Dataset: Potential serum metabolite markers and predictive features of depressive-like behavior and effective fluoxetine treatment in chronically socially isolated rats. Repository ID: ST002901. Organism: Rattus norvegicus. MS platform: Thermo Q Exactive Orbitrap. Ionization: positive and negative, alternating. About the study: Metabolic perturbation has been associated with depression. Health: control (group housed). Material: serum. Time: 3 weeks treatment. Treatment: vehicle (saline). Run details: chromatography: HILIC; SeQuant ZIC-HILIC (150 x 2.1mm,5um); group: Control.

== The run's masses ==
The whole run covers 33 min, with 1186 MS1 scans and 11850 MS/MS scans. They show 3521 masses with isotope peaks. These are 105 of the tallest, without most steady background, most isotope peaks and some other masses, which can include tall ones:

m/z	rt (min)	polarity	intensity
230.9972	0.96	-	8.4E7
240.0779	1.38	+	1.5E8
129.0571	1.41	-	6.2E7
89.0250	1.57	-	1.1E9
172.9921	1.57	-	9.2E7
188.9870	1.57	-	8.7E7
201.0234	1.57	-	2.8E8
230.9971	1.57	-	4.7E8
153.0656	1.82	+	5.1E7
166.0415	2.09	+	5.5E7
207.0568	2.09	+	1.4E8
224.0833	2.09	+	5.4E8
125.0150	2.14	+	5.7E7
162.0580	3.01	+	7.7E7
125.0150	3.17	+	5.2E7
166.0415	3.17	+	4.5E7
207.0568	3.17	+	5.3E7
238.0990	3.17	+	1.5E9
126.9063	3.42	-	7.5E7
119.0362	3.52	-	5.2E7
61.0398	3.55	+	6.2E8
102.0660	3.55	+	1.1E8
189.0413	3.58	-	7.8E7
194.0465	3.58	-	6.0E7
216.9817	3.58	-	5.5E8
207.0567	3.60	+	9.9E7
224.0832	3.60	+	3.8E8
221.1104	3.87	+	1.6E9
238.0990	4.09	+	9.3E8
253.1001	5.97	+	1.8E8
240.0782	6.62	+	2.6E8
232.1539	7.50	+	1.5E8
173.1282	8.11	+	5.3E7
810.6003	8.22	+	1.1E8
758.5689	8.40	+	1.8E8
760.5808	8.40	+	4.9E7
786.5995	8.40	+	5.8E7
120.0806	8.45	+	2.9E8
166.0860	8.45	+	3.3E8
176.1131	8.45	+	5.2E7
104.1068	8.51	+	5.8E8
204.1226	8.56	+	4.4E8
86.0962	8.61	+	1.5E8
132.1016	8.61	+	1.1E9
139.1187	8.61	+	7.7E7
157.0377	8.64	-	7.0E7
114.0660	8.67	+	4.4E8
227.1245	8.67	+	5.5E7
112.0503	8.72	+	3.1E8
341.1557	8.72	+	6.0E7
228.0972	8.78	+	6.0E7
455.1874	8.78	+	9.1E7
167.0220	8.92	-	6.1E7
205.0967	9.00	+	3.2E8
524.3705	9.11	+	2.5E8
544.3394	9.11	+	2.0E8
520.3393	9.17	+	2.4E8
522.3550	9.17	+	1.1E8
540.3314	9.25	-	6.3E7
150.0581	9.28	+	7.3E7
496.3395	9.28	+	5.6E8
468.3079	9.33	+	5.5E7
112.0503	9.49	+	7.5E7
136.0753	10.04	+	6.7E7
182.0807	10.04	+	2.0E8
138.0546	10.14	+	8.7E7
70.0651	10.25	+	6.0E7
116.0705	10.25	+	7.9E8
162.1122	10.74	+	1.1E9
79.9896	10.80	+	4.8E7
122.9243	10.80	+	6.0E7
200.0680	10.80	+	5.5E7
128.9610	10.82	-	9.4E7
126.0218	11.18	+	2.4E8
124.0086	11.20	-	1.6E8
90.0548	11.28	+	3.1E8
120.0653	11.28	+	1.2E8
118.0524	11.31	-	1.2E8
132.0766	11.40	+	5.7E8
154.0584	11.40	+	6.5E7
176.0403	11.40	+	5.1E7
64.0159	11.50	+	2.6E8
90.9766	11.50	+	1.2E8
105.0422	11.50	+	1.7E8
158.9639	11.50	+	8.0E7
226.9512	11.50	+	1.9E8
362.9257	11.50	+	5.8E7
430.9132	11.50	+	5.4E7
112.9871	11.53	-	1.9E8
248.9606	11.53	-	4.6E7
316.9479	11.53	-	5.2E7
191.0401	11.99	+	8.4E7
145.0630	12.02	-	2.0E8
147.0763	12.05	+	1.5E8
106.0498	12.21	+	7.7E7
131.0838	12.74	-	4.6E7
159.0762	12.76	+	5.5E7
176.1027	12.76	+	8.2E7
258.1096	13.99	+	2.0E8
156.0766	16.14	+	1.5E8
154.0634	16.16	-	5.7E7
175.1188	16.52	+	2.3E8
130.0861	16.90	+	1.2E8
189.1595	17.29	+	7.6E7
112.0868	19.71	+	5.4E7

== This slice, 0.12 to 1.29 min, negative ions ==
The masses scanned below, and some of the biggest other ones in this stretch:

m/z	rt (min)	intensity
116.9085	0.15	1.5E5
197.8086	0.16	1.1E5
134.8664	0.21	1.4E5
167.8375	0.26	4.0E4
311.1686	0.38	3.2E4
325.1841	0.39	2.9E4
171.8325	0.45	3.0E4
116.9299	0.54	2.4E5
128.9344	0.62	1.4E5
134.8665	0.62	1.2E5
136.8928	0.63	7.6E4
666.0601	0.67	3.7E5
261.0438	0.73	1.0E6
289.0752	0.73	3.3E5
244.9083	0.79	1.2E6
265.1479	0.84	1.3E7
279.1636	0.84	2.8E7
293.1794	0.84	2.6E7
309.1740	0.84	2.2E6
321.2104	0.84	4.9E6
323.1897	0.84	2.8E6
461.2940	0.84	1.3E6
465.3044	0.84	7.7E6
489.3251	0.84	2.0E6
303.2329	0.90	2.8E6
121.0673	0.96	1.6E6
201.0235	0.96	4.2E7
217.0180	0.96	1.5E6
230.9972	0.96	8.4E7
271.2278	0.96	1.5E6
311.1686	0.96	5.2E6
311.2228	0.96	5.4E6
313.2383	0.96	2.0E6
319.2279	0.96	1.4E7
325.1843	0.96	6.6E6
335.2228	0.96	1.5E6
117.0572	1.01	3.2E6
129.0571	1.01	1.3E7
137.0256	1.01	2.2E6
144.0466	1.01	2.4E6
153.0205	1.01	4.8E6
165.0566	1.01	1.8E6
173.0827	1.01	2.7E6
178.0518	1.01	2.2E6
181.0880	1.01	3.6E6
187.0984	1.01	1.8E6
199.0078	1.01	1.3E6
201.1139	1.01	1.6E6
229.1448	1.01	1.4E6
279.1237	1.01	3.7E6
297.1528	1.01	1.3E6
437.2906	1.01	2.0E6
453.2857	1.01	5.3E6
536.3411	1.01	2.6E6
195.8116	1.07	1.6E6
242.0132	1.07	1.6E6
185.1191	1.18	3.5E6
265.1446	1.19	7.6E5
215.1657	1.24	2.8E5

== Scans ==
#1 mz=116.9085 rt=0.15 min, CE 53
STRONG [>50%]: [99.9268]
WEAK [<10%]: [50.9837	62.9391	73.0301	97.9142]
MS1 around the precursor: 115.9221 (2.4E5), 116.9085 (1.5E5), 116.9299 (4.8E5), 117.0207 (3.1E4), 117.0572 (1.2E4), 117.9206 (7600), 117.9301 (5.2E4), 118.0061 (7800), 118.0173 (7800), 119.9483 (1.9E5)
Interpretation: Likely inorganic or metal-containing ion. The spectrum may be mixed.

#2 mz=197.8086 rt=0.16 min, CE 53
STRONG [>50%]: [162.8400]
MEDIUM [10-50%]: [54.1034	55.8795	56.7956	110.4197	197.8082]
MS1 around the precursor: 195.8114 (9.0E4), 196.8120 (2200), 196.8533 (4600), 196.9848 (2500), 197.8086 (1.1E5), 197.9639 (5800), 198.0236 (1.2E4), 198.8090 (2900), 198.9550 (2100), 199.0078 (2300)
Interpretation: Likely inorganic or metal-containing ion. A better scan would help confirm this.

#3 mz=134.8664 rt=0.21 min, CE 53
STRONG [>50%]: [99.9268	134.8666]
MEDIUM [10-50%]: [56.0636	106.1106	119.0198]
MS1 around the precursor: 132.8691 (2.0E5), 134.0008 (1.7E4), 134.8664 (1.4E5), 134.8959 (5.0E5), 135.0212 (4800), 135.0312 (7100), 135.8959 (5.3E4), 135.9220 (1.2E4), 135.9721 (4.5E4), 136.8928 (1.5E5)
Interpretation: Likely inorganic or metal-containing ion. A better scan would help confirm this. The spectrum may be mixed.

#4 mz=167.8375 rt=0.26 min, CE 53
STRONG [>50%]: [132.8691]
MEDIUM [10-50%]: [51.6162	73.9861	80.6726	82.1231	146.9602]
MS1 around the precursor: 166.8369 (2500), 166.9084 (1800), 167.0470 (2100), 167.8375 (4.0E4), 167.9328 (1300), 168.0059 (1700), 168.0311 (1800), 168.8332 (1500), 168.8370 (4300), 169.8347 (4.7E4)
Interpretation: Likely inorganic or metal-containing ion. A better scan would help confirm this.

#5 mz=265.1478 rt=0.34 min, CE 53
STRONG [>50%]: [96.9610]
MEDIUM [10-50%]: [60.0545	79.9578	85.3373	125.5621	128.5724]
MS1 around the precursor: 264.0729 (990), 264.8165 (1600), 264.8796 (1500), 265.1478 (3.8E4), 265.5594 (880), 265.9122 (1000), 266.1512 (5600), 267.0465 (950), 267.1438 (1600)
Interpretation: C12H25O4S-; most likely C12H26O4S as [M-H]-. No structure assigned. Likely class: Organic sulfuric acids and derivatives.
Candidates for C12H26O4S [M-H]-, with the chance of each:
- Dodecyl sulfate, CCCCCCCCCCCCOS(=O)(=O)O, p=0.41
- 10-methylundecyl hydrogen sulfate, CC(C)CCCCCCCCCOS(=O)(=O)O, p=0.04
- 2-butyloctyl hydrogen sulfate, CCCCCCC(CCCC)COS(=O)(=O)O, p=0.03
- not listed, p=0.52
Assigned peaks:
- 96.9610 HO4S-

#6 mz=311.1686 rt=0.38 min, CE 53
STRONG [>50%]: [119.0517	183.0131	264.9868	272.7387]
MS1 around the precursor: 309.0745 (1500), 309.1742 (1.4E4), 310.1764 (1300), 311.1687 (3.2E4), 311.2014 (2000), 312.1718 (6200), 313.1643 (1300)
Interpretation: C17H27O3S-; most likely C17H28O3S as [M-H]-. No structure assigned.
Assigned peaks:
- 119.0517 C8H7O-
- 183.0131 C8H7O3S-

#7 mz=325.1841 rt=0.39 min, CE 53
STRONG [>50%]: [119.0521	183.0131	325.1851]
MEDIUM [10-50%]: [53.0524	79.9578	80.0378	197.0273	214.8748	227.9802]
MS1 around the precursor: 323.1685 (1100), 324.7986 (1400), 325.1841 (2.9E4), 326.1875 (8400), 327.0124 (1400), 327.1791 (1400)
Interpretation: Ion formula probably C18H29O3S-. A better scan would help confirm this.

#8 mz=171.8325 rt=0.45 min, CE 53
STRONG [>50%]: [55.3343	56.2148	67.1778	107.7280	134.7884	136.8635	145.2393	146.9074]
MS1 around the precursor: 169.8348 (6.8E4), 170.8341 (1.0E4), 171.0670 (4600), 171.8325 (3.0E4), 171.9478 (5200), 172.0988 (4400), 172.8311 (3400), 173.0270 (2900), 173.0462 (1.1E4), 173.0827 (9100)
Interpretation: Likely inorganic or metal-containing ion. A better scan would help confirm this.

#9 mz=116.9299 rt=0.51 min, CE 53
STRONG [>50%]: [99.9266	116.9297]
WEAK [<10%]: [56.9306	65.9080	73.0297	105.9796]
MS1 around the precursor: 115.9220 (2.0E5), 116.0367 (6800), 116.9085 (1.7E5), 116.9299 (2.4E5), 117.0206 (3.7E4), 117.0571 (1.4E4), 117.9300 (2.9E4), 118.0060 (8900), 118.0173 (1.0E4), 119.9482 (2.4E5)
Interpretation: Likely inorganic or metal-containing ion. The spectrum may be mixed.

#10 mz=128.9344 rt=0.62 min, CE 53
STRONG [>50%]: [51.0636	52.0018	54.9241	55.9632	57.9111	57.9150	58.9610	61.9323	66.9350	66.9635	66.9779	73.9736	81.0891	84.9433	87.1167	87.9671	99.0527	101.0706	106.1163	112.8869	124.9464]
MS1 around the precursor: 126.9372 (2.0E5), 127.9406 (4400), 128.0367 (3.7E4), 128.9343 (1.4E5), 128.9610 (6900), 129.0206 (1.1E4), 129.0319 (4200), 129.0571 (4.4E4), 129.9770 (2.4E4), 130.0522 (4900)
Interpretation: Likely inorganic or metal-containing ion.

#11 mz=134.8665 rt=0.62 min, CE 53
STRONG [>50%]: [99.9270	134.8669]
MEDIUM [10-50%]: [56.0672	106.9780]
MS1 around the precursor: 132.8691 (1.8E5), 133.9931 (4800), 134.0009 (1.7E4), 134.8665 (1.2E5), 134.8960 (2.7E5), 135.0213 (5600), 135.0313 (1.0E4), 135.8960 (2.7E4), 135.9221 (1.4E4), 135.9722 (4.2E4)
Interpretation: Likely inorganic or metal-containing ion. A better scan would help confirm this. The spectrum may be mixed.

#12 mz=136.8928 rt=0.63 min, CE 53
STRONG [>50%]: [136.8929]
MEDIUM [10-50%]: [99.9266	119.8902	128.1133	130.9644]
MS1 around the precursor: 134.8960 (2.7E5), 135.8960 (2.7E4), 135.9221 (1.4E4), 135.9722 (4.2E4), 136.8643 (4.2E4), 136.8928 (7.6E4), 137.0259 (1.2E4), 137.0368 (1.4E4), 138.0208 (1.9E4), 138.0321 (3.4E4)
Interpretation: Likely inorganic or metal-containing ion.

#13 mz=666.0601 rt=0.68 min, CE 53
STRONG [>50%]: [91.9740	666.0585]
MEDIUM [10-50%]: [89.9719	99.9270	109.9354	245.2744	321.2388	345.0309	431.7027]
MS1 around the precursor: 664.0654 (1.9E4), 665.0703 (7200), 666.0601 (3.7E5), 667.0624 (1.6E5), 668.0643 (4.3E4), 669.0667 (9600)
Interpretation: Likely inorganic or metal-containing ion.

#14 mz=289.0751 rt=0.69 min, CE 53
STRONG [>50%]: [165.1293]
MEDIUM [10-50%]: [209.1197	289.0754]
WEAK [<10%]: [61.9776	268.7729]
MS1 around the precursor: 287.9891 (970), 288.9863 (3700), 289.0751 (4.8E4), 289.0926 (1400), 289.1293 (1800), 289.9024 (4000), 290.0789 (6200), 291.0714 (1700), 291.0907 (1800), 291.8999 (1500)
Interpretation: Ion formula probably C12H17O6S-. A better scan would help confirm this.
Assigned peaks:
- 165.1293 C11H17O-
- 209.1197 C12H17O3- (loss of SO3)
- 289.0754 C12H17O6S- (precursor)

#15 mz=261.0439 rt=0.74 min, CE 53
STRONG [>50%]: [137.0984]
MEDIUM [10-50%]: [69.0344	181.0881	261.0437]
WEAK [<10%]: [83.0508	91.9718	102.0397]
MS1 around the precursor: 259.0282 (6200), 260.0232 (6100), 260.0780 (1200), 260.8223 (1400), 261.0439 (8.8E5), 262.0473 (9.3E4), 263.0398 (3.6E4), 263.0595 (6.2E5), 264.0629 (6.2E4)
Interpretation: Ion formula probably C10H13O6S-.
Assigned peaks:
- 69.0344 C4H5O-
- 137.0984 C9H13O-
- 181.0881 C10H13O3- (loss of SO3)
- 261.0437 C10H13O6S- (precursor)

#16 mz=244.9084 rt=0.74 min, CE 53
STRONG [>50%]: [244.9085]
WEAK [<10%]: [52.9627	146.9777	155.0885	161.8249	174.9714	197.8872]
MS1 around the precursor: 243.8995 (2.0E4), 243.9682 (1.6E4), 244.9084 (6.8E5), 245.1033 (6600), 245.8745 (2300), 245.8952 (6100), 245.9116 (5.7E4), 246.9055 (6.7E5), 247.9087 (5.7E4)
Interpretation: Likely inorganic or metal-containing ion.

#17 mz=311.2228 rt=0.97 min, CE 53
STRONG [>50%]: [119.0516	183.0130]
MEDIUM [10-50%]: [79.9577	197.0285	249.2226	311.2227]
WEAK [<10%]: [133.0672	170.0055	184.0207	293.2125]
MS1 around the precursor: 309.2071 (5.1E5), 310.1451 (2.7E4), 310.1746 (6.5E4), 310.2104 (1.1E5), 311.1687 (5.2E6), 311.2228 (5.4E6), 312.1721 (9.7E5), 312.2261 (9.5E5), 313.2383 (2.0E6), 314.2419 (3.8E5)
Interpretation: Ion formula probably C18H31O4-. This spectrum alone may not be enough to confirm it.

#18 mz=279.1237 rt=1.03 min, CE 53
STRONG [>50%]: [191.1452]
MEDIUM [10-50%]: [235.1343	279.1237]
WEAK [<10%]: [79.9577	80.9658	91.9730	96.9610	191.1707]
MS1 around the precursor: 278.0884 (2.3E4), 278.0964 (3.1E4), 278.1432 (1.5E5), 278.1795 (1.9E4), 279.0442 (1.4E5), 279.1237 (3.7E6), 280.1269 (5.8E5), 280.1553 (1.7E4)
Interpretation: C15H19O5-; most likely C15H20O5 as [M-H]-. No structure assigned.
Assigned peaks:
- 191.1452 C13H19O- (loss of C2O4)
- 235.1343 C14H19O3- (loss of CO2)
- 279.1237 C15H19O5- (precursor)

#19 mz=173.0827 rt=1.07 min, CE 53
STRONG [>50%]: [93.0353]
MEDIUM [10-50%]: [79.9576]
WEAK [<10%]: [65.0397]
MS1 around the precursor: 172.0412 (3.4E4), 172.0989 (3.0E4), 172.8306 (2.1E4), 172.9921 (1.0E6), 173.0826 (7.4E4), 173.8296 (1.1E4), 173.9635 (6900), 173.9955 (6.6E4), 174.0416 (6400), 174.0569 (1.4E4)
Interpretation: Composition C8H13O4-; not identified further.
Assigned peaks:
- 93.0353 C6H5O-

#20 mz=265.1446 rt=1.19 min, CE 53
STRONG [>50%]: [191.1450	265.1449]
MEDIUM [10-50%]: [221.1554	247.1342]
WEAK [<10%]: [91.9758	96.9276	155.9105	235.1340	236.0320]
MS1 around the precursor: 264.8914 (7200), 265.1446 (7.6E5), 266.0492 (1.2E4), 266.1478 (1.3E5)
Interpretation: C15H21O4-; most likely C15H22O4 as [M-H]-. No structure assigned.
Assigned peaks:
- 191.1450 C13H19O- (loss of C2H2O3)
- 221.1554 C14H21O2- (loss of CO2)
- 235.1340 C14H19O3- (loss of CH2O)
- 247.1342 C15H19O3- (loss of H2O)
- 265.1449 C15H21O4- (precursor)

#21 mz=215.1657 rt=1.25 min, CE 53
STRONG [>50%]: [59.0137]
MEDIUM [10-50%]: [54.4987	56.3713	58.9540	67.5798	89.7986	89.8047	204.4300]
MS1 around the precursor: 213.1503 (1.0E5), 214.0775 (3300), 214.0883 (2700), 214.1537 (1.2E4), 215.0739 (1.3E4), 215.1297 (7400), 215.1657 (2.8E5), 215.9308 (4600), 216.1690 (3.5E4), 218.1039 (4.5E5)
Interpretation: Ion formula probably C12H23O3-. May be an in-source fragment. Some main peaks are unassigned, so the spectrum may be mixed.

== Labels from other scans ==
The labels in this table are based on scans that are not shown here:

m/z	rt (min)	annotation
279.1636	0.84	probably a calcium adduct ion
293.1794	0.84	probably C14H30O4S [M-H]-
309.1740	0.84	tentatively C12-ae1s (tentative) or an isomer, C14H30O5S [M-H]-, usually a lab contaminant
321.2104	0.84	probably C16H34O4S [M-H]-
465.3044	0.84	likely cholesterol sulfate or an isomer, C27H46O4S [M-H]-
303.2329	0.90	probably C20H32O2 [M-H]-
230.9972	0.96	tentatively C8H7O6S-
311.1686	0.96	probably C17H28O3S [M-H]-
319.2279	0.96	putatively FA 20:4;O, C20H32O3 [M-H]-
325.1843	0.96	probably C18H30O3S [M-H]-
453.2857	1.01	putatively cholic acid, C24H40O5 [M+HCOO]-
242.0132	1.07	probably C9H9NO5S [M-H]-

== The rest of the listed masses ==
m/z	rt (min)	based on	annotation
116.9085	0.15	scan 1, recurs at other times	probably an inorganic or metal-containing ion (perhaps background, or a peak's tail)
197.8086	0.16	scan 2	probably an inorganic or metal-containing ion
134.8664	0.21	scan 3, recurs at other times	probably an inorganic or metal-containing ion (perhaps background, or a peak's tail)
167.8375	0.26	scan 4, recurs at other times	probably an inorganic or metal-containing ion (perhaps background, or a peak's tail)
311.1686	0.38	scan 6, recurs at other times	probably C17H28O3S [M-H]- (perhaps background, or a peak's tail)
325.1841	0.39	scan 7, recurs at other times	tentatively C18H29O3S- (perhaps background, or a peak's tail)
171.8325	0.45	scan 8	probably an inorganic or metal-containing ion
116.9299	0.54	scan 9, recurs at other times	probably an inorganic or metal-containing ion (perhaps background, or a peak's tail)
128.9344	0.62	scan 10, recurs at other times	probably an inorganic or metal-containing ion (perhaps background, or a peak's tail)
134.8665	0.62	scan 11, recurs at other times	probably an inorganic or metal-containing ion (perhaps background, or a peak's tail)
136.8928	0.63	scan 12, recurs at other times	probably an inorganic or metal-containing ion (perhaps background, or a peak's tail)
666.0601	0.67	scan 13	probably an inorganic or metal-containing ion
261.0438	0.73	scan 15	tentatively C10H13O6S-
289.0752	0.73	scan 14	tentatively C12H17O6S-
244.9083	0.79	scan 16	probably an inorganic or metal-containing ion
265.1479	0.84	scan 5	probably C12H26O4S [M-H]-
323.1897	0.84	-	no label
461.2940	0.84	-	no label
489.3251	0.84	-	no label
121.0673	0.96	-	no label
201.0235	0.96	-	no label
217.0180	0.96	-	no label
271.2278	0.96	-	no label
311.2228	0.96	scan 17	tentatively C18H31O4-
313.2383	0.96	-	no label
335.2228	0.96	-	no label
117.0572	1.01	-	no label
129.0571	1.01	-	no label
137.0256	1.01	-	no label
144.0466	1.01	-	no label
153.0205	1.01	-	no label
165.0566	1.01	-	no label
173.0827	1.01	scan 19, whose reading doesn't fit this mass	no label
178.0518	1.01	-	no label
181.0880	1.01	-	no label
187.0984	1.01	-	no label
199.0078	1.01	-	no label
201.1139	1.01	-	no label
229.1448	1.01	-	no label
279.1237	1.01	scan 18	probably C15H20O5 [M-H]-
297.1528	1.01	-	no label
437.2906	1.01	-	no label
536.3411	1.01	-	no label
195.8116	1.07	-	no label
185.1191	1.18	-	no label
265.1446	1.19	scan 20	probably C15H22O4 [M-H]-
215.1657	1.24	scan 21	tentatively C12H23O3- (the spectrum may be mixed)